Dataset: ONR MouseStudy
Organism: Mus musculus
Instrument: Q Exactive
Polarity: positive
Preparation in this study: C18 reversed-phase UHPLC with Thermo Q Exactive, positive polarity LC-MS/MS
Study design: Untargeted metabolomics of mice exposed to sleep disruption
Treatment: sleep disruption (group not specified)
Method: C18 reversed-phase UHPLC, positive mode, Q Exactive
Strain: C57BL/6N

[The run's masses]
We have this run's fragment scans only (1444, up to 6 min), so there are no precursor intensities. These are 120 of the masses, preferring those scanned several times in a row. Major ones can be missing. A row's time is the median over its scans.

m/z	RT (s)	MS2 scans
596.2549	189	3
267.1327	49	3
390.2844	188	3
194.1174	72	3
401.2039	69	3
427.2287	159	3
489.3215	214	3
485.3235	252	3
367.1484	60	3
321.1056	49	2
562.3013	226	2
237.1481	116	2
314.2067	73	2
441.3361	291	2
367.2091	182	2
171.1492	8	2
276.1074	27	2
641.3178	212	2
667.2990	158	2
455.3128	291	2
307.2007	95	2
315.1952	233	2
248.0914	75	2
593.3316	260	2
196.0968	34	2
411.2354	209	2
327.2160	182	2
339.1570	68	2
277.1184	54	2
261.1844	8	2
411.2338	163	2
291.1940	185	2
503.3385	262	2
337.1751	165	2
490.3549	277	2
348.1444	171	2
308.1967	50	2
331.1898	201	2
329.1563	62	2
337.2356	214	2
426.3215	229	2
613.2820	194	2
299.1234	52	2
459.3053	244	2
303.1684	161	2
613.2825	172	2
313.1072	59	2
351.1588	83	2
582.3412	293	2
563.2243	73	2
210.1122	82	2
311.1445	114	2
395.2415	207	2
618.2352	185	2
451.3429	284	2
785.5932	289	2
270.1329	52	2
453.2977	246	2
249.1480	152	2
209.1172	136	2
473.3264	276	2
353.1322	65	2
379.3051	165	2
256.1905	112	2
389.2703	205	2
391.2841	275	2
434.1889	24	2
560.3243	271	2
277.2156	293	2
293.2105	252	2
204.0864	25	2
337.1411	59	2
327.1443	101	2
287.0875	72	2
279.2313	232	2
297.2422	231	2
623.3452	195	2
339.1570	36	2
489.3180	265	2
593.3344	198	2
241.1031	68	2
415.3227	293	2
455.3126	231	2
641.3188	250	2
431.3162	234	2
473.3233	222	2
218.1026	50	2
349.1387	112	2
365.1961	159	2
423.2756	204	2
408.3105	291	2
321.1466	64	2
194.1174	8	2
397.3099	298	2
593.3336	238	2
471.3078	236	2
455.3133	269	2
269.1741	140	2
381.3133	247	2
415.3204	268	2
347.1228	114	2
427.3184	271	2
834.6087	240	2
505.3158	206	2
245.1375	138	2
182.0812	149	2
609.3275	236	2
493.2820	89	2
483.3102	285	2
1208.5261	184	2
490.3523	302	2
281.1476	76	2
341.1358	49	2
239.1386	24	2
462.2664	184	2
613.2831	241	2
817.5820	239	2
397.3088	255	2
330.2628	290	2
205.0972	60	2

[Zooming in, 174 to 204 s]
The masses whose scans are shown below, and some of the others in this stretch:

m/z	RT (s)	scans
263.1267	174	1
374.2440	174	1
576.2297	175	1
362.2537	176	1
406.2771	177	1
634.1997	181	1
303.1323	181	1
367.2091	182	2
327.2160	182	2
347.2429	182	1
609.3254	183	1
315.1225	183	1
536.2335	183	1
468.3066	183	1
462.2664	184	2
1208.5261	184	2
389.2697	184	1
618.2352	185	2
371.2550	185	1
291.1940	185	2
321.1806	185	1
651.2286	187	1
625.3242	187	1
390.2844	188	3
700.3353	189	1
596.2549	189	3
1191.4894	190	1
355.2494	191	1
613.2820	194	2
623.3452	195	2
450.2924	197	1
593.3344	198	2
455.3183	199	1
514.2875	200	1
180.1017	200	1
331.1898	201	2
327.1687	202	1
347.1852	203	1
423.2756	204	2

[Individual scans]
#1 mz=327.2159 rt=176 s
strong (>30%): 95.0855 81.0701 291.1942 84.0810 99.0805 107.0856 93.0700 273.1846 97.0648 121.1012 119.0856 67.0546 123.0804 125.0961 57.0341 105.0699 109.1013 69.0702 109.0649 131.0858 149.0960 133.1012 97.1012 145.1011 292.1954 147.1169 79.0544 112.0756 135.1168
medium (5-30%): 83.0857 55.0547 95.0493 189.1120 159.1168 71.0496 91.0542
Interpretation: Losses from the precursor: 2 H2O to 291.1942, 3 H2O to 273.1846. Low-mass fragments fit 159.1168 C12H15+, 147.1169 C11H15+, 145.1011 C11H13+, 135.1168 C10H15+, 131.0858 C10H11+, 119.0856 C9H11+, 109.1013 C8H13+, 107.0856 C8H11+, 105.0699 C8H9+, 97.1012 C7H13+, 95.0855 C7H11+, 93.0700 C7H9+, 91.0542 C7H7+, 84.0810 C5H10N+, 83.0857 C6H11+, 81.0701 C6H9+, 79.0544 C6H7+, 69.0702 C5H9+, 67.0546 C5H7+, 57.0341 C3H5O+, 55.0547 C4H7+. Often a marker: 91.0542 (benzyl or tropylium), 84.0810 (lysine or pipecolate immonium); isomers are possible.

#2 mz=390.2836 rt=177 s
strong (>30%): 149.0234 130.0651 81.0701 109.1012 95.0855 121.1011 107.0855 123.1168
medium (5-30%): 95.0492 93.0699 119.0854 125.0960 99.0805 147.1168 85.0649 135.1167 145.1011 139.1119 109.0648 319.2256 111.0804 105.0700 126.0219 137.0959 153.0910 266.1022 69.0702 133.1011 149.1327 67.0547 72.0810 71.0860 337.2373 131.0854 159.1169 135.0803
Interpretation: Ion formula probably C20H40NO6+.
Peak assignments:
  67.0547 C5H7+
  69.0702 C5H9+
  71.0860 C5H11+
  81.0701 C6H9+
  85.0649 C5H9O+
  93.0699 C7H9+
  95.0492 C6H7O+
  95.0855 C7H11+
  99.0805 C6H11O+
  105.0700 C8H9+
  107.0855 C8H11+
  109.0648 C7H9O+
  109.1012 C8H13+
  111.0804 C7H11O+
  119.0854 C9H11+
  123.1168 C9H15+
  125.0960 C8H13O+
  131.0854 C10H11+
  135.0803 C9H11O+
  135.1167 C10H15+
  137.0959 C9H13O+
  139.1119 C9H15O+
  145.1011 C11H13+
  147.1168 C11H15+
  149.0234 C8H5O3+
  149.1327 C11H17+
  153.0910 C9H13O2+
  159.1169 C12H15+
  319.2256 C20H31O3+
  337.2373 C20H33O4+ (loss of 2 H2O + NH3)

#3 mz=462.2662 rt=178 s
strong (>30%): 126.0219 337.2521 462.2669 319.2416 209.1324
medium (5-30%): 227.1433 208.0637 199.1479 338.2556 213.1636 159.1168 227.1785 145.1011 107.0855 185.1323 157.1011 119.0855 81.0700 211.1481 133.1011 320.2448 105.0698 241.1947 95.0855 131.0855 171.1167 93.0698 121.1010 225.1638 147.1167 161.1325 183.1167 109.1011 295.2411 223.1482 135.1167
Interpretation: Ion formula probably C26H40NO4S+.
Peak assignments:
  81.0700 C6H9+
  93.0698 C7H9+
  95.0855 C7H11+
  105.0698 C8H9+
  107.0855 C8H11+
  109.1011 C8H13+
  119.0855 C9H11+
  126.0219 C2H8NO3S+
  131.0855 C10H11+
  135.1167 C10H15+
  145.1011 C11H13+
  147.1167 C11H15+
  157.1011 C12H13+
  159.1168 C12H15+
  161.1325 C12H17+
  171.1167 C13H15+
  183.1167 C14H15+
  185.1323 C14H17+
  199.1479 C15H19+
  208.0637 C7H14NO4S+
  209.1324 C16H17+
  211.1481 C16H19+
  213.1636 C16H21+
  223.1482 C17H19+
  225.1638 C17H21+
  227.1433 C16H19O+
  227.1785 C17H23+
  241.1947 C18H25+
  295.2411 C22H31+
  319.2416 C24H31+
  337.2521 C24H33O+
  462.2669 C26H40NO4S+ (precursor)

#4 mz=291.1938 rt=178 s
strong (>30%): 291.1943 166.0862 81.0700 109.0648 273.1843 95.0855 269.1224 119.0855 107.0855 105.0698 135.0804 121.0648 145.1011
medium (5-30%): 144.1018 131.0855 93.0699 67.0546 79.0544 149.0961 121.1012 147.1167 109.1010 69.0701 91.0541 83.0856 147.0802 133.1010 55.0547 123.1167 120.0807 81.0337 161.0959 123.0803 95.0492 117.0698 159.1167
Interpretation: Losses from the precursor: H2O to 273.1843. Low-mass fragments fit 159.1167 C12H15+, 147.1167 C11H15+, 145.1011 C11H13+, 131.0855 C10H11+, 123.1167 C9H15+, 119.0855 C9H11+, 117.0698 C9H9+, 109.1010 C8H13+, 107.0855 C8H11+, 105.0698 C8H9+, 95.0855 C7H11+, 93.0699 C7H9+, 91.0541 C7H7+, 83.0856 C6H11+, 81.0700 C6H9+, 79.0544 C6H7+, 69.0701 C5H9+, 67.0546 C5H7+, 55.0547 C4H7+. Often a marker: 91.0541 (benzyl or tropylium); isomers are possible.

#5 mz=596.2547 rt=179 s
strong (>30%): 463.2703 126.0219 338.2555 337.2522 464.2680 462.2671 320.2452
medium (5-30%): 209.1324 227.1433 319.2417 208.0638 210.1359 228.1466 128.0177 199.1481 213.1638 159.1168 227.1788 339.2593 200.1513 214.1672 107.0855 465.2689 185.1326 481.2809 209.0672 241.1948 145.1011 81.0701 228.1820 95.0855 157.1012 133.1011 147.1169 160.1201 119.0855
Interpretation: [M+H]+ of C26H45NO10S2; a weak lead is 3-Sulfocholyltaurine, CC(CCC(=O)NCCS(=O)(=O)O)C1CCC2C3C(O)CC4CC(OS(=O)(=O)O)CCC4(C)C3CC(O)C12C or something close to it. Class: Steroids and steroid derivatives.
Candidates for C26H45NO10S2 [M+H]+, with the chance of each:
  3-Sulfocholyltaurine, CC(CCC(=O)NCCS(=O)(=O)O)C1CCC2C3C(O)CC4CC(OS(=O)(=O)O)CCC4(C)C3CC(O)C12C, p=40%
  CC(CCC(=O)NCCS(=O)(=O)O)C1CCC2C3C(OS(=O)(=O)O)CC4CC(O)CCC4(C)C3CC(O)C12C, p=13%
  CC(CCC(=O)NCCS(=O)(=O)O)C1CCC2C3C(OS(=O)(=O)O)C(O)C4CC(O)CCC4(C)C3CCC12C, p=6%
  other, p=41%
Peak assignments:
  81.0701 C6H9+
  95.0855 C7H11+
  107.0855 C8H11+
  119.0855 C9H11+
  126.0219 C2H8NO3S+
  145.1011 C11H13+
  147.1169 C11H15+
  157.1012 C12H13+
  159.1168 C12H15+
  185.1326 C14H17+
  199.1481 C15H19+
  208.0638 C7H14NO4S+
  209.1324 C16H17+
  213.1638 C16H21+
  227.1433 C16H19O+
  227.1788 C17H23+
  241.1948 C18H25+
  319.2417 C24H31+
  337.2522 C24H33O+
  338.2555 C16H36NO6+
  463.2703 C23H43O7S+

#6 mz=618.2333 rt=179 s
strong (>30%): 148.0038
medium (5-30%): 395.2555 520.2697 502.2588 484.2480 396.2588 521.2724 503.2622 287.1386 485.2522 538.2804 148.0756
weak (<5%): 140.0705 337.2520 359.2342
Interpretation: Elutes with scan 5, and together they fit one molecule, C26H45NO10S2, as [M+H]+ there and [M+Na]+ here. [M+Na]+ of C26H45NO10S2; a weak lead is 3-Sulfocholyltaurine, CC(CCC(=O)NCCS(=O)(=O)O)C1CCC2C3C(O)CC4CC(OS(=O)(=O)O)CCC4(C)C3CC(O)C12C or something close to it. Class: Steroids and steroid derivatives.
Candidates for C26H45NO10S2 [M+Na]+, with the chance of each:
  3-Sulfocholyltaurine, CC(CCC(=O)NCCS(=O)(=O)O)C1CCC2C3C(O)CC4CC(OS(=O)(=O)O)CCC4(C)C3CC(O)C12C, p=14%
  CC(CCC(=O)NCCS(=O)(=O)O)C1CCC2C3C(OS(=O)(=O)O)CC4CC(O)CCC4(C)C3CC(O)C12C, p=9%
  CC(CCC(=O)NCCS(=O)(=O)O)C1CCC2C3C(OS(=O)(=O)O)C(O)C4CC(O)CCC4(C)C3CCC12C, p=7%
  other, p=70%
Peak assignments:
  140.0705 C7H10NO2+
  148.0756 C9H10NO+
  520.2697 C26H43NNaO6S+ (loss of H2O4S)
  538.2804 C26H45NNaO7S+ (loss of SO3)

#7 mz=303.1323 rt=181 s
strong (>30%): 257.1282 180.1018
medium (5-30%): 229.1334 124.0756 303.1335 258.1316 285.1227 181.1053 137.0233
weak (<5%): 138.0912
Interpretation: Ion C16H19N2O4+, likely [M+H]+ of C16H18N2O4; structure open.
Peak assignments:
  124.0756 C7H10NO+
  137.0233 C7H5O3+
  138.0912 C8H12NO+
  180.1018 C10H14NO2+
  229.1334 C14H17N2O+ (loss of C2H2O3)
  257.1282 C15H17N2O2+ (loss of CH2O2)
  285.1227 C16H17N2O3+ (loss of H2O)
  303.1335 C16H19N2O4+ (precursor)

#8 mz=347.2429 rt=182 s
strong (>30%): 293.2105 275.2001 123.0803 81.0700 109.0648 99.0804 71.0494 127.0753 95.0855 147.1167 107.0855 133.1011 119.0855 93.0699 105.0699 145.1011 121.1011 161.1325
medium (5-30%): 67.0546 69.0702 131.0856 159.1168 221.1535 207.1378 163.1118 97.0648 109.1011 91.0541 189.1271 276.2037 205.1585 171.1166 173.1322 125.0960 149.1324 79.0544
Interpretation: Ion C18H35O6+, likely [M+H]+ of C18H34O6; structure open. Class: Fatty Acyls.
Peak assignments:
  67.0546 C5H7+
  69.0702 C5H9+
  71.0494 C4H7O+
  79.0544 C6H7+
  81.0700 C6H9+
  91.0541 C7H7+
  93.0699 C7H9+
  95.0855 C7H11+
  97.0648 C6H9O+
  99.0804 C6H11O+
  105.0699 C8H9+
  107.0855 C8H11+
  109.0648 C7H9O+
  109.1011 C8H13+
  119.0855 C9H11+
  123.0803 C8H11O+
  125.0960 C8H13O+
  127.0753 C7H11O2+
  131.0856 C10H11+
  145.1011 C11H13+
  147.1167 C11H15+
  149.1324 C11H17+
  159.1168 C12H15+
  161.1325 C12H17+
  163.1118 C11H15O+
  171.1166 C13H15+
  173.1322 C13H17+
  189.1271 C13H17O+
  275.2001 C18H27O2+
  293.2105 C18H29O3+ (loss of 3 H2O)

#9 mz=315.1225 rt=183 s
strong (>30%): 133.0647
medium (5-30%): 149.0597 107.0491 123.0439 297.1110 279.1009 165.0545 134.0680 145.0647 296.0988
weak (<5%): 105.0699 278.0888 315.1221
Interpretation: Ion C18H19O5+, likely [M+H]+ of C18H18O5; structure open. Class: Furanoid lignans.
Candidates for C18H18O5 [M+H]+, with the chance of each:
  5-Hydroxyenterolactone, O=C1OCC(Cc2cccc(O)c2)C1Cc1cc(O)cc(O)c1, p=26%
  4'-Hydroxyenterolactone, O=C1OCC(Cc2ccc(O)c(O)c2)C1Cc1cccc(O)c1, p=10%
  4-Hydroxyenterolactone, O=C1OCC(Cc2cccc(O)c2)C1Cc1ccc(O)c(O)c1, p=8%
  6'-Hydroxyenterolactone, O=C1OCC(Cc2cc(O)ccc2O)C1Cc1cccc(O)c1, p=4%
  6-Hydroxyenterolactone, O=C1OCC(Cc2cccc(O)c2)C1Cc1cc(O)ccc1O, p=4%
  other, p=48%
Peak assignments:
  105.0699 C8H9+
  107.0491 C7H7O+
  123.0439 C7H7O2+
  133.0647 C9H9O+
  145.0647 C10H9O+
  149.0597 C9H9O2+
  165.0545 C9H9O3+
  279.1009 C18H15O3+ (loss of 2 H2O)
  297.1110 C18H17O4+ (loss of H2O)
  315.1221 C18H19O5+ (precursor)

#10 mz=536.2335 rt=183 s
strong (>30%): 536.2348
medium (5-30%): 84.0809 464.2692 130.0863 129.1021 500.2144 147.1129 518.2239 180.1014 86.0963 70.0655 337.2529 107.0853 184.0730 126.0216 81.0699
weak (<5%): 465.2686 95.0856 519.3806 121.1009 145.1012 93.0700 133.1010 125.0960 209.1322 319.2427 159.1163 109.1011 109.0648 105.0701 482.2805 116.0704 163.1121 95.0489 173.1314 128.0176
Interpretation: Losses from the precursor: H2O to 518.2239, 2 H2O to 500.2144. Low-mass fragments fit 145.1012 C11H13+, 116.0704 C5H10NO2+, 109.1011 C8H13+, 107.0853 C8H11+, 105.0701 C8H9+, 95.0856 C7H11+, 93.0700 C7H9+, 86.0963 C5H12N+, 84.0809 C5H10N+, 81.0699 C6H9+, 70.0655 C4H8N+. Often a marker: 84.0809 (lysine or pipecolate immonium), 70.0655 (proline immonium); isomers are possible.

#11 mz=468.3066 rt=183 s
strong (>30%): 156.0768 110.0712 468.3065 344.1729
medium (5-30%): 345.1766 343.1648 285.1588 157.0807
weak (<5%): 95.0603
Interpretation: Ion C24H42N3O6+, likely [M+H]+ of C24H41N3O6; structure open. A better scan would help confirm this.
Candidates for C24H41N3O6 [M+H]+, with the chance of each:
  CCCCCCCCC1OOC(CCCCCCCC(=O)NC(Cc2cnc[nH]2)C(=O)O)O1 (in silico), p=10%
  other, p=90%
Peak assignments:
  95.0603 C5H7N2+
  110.0712 C5H8N3+
  156.0768 C6H10N3O2+
  468.3065 C24H42N3O6+ (precursor)

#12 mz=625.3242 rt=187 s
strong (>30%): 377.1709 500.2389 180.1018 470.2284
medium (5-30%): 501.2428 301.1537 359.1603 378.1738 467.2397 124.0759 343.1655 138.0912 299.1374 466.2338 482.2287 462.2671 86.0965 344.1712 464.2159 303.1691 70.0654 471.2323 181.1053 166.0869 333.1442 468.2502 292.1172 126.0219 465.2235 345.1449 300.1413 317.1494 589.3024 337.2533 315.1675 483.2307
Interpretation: Ion C33H45N4O8+, likely [M+H]+ of C33H44N4O8; structure open.
Peak assignments:
  70.0654 C4H8N+
  86.0965 C5H12N+
  124.0759 C7H10NO+
  138.0912 C8H12NO+
  166.0869 C9H12NO2+
  180.1018 C10H14NO2+
  292.1172 C15H18NO5+
  300.1413 C9H22N3O8+
  301.1537 C17H21N2O3+
  303.1691 C17H23N2O3+
  315.1675 C13H23N4O5+
  317.1494 C17H21N2O4+
  333.1442 C17H21N2O5+
  337.2533 C24H33O+
  343.1655 C19H23N2O4+
  344.1712 C16H26NO7+
  345.1449 C18H21N2O5+
  359.1603 C19H23N2O5+
  377.1709 C19H25N2O6+
  464.2159 C26H30N3O5+
  470.2284 C25H32N3O6+
  589.3024 C33H41N4O6+ (loss of 2 H2O)

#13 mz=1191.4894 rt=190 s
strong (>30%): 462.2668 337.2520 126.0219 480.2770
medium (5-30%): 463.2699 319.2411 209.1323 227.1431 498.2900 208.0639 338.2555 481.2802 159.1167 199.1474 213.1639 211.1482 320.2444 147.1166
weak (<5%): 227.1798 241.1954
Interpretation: Low-mass fragments fit 159.1167 C12H15+, 147.1166 C11H15+.

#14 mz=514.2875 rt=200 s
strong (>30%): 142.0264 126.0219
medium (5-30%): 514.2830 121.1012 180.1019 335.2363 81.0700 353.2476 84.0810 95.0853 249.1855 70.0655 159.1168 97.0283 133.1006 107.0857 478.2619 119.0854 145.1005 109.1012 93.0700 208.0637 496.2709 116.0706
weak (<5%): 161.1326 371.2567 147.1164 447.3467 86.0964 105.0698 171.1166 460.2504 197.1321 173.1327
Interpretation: Ion C26H44NO7S+, likely [M+H]+ of C26H43NO7S; structure open. A better scan would help confirm this.
Candidates for C26H43NO7S [M+H]+, with the chance of each:
  7-oxo-taurodeoxycholate, CC(CCC(=O)NCCS(=O)(=O)O)C1CCC2C3C(=O)CC4CC(O)CCC4(C)C3CC(O)C12C, p=33%
  CC(CCC(=O)NCCS(=O)(=O)O)C1CCC23C4C(CC(O)C12C)C1(C)CCC(O)CC1CC43O, p=3%
  other, p=64%
Peak assignments:
  70.0655 C4H8N+
  81.0700 C6H9+
  84.0810 C5H10N+
  86.0964 C5H12N+
  93.0700 C7H9+
  95.0853 C7H11+
  97.0283 C5H5O2+
  105.0698 C8H9+
  107.0857 C8H11+
  109.1012 C8H13+
  116.0706 C5H10NO2+
  119.0854 C9H11+
  126.0219 C2H8NO3S+
  145.1005 C11H13+
  147.1164 C11H15+
  159.1168 C12H15+
  161.1326 C12H17+
  171.1166 C13H15+
  173.1327 C13H17+
  180.1019 C10H14NO2+
  197.1321 C15H17+
  208.0637 C7H14NO4S+
  249.1855 C16H25O2+
  335.2363 C24H31O+
  353.2476 C24H33O2+
  371.2567 C24H35O3+
  460.2504 C26H38NO4S+ (loss of 3 H2O)
  478.2619 C26H40NO5S+ (loss of 2 H2O)
  496.2709 C26H42NO6S+ (loss of H2O)
  514.2830 C26H44NO7S+ (precursor)

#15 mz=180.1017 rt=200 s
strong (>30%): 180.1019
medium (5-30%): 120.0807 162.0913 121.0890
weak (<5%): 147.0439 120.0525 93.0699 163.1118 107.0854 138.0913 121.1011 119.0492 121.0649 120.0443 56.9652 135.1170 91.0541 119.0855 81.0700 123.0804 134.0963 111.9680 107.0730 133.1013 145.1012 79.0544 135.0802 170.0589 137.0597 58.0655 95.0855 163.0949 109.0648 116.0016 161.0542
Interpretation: Ion C10H14NO2+, likely [M+H]+ of C10H13NO2; structure open.
Peak assignments:
  58.0655 C3H8N+
  79.0544 C6H7+
  81.0700 C6H9+ (loss of C4H5NO2)
  91.0541 C7H7+ (loss of C3H7NO2)
  93.0699 C7H9+ (loss of C3H5NO2)
  95.0855 C7H11+ (loss of C3H3NO2)
  107.0854 C8H11+ (loss of C2H3NO2)
  109.0648 C7H9O+ (loss of C3H5NO)
  119.0492 C8H7O+ (loss of C2H7NO)
  119.0855 C9H11+ (loss of CH3NO2)
  120.0443 C7H6NO+ (loss of C3H8O)
  120.0807 C8H10N+ (loss of C2H4O2)
  121.0649 C8H9O+ (loss of C2H5NO)
  123.0804 C8H11O+ (loss of C2H3NO)
  134.0963 C9H12N+ (loss of CH2O2)
  135.0802 C9H11O+ (loss of CH3NO)
  137.0597 C8H9O2+ (loss of C2H5N)
  138.0913 C8H12NO+ (loss of C2H2O)
  162.0913 C10H12NO+ (loss of H2O)
  180.1019 C10H14NO2+ (precursor)

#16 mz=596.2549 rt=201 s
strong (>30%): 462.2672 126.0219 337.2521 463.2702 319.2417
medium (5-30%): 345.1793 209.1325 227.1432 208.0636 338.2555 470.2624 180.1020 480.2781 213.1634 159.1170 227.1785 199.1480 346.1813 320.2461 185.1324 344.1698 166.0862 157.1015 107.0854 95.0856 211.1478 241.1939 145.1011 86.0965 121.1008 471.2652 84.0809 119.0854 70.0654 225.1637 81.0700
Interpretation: [M+H]+ of C26H45NO10S2; a weak lead is 3-Sulfocholyltaurine, CC(CCC(=O)NCCS(=O)(=O)O)C1CCC2C3C(O)CC4CC(OS(=O)(=O)O)CCC4(C)C3CC(O)C12C or something close to it. Class: Steroids and steroid derivatives.
Candidates for C26H45NO10S2 [M+H]+, with the chance of each:
  3-Sulfocholyltaurine, CC(CCC(=O)NCCS(=O)(=O)O)C1CCC2C3C(O)CC4CC(OS(=O)(=O)O)CCC4(C)C3CC(O)C12C, p=40%
  CC(CCC(=O)NCCS(=O)(=O)O)C1CCC2C3C(OS(=O)(=O)O)CC4CC(O)CCC4(C)C3CC(O)C12C, p=13%
  CC(CCC(=O)NCCS(=O)(=O)O)C1CCC2C3C(OS(=O)(=O)O)C(O)C4CC(O)CCC4(C)C3CCC12C, p=6%
  other, p=41%
Peak assignments:
  70.0654 C4H8N+
  81.0700 C6H9+
  84.0809 C5H10N+
  86.0965 C5H12N+
  95.0856 C7H11+
  107.0854 C8H11+
  119.0854 C9H11+
  126.0219 C2H8NO3S+
  145.1011 C11H13+
  157.1015 C12H13+
  159.1170 C12H15+
  166.0862 C9H12NO2+
  180.1020 C10H14NO2+
  185.1324 C14H17+
  199.1480 C15H19+
  208.0636 C7H14NO4S+
  209.1325 C16H17+
  211.1478 C16H19+
  213.1634 C16H21+
  225.1637 C17H21+
  227.1432 C16H19O+
  227.1785 C17H23+
  241.1939 C18H25+
  319.2417 C24H31+
  337.2521 C24H33O+

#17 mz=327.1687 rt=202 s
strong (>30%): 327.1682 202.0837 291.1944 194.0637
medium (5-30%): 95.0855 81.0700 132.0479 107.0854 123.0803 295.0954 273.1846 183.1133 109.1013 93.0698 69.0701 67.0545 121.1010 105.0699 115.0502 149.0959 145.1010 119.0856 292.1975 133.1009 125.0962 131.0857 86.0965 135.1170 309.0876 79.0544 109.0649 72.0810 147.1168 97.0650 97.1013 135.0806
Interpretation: Low-mass fragments fit 147.1168 C11H15+, 145.1010 C11H13+, 135.1170 C10H15+, 131.0857 C10H11+, 119.0856 C9H11+, 109.1013 C8H13+, 107.0854 C8H11+, 105.0699 C8H9+, 97.1013 C7H13+, 95.0855 C7H11+, 93.0698 C7H9+, 86.0965 C5H12N+, 81.0700 C6H9+, 79.0544 C6H7+, 72.0810 C4H10N+, 69.0701 C5H9+, 67.0545 C5H7+. Often a marker: 86.0965 (leucine or isoleucine immonium); isomers are possible.

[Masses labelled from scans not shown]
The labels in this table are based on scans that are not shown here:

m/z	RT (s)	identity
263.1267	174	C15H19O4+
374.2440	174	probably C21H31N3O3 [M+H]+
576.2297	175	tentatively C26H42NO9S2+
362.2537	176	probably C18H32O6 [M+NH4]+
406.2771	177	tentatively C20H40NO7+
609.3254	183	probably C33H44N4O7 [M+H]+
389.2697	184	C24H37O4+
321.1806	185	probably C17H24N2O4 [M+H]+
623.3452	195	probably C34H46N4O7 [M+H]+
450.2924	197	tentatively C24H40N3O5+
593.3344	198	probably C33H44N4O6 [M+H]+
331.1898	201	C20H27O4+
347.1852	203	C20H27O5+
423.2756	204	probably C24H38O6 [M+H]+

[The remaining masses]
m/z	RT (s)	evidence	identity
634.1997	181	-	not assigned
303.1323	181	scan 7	probably C16H18N2O4 [M+H]+
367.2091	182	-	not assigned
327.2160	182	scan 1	not assigned
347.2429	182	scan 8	probably C18H34O6 [M+H]+
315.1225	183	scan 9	probably C18H18O5 [M+H]+
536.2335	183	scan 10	not assigned
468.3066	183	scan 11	probably C24H41N3O6 [M+H]+
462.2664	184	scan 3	tentatively C26H40NO4S+
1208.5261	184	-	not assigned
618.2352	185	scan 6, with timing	probably [M+Na]+ of the molecule that gives 596.2549 (tentatively 3-Sulfocholyltaurine or an isomer)
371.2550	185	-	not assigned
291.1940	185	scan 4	not assigned
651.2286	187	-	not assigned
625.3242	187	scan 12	probably C33H44N4O8 [M+H]+
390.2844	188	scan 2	tentatively C20H40NO6+
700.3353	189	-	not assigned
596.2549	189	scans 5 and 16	tentatively 3-Sulfocholyltaurine or an isomer, C26H45NO10S2 [M+H]+
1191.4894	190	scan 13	not assigned
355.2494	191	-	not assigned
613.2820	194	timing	probably [M+NH4]+ of the molecule that gives 596.2549 (tentatively 3-Sulfocholyltaurine or an isomer)
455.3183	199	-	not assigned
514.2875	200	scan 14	probably C26H43NO7S [M+H]+
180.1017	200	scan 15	probably C10H13NO2 [M+H]+
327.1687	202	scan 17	not assigned

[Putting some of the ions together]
- At 189 s, 3 masses probably come from one molecule, tentatively 3-Sulfocholyltaurine or an isomer (C26H45NO10S2): 596.2549 [M+H]+, 618.2352 [M+Na]+ and 613.2820 [M+NH4]+.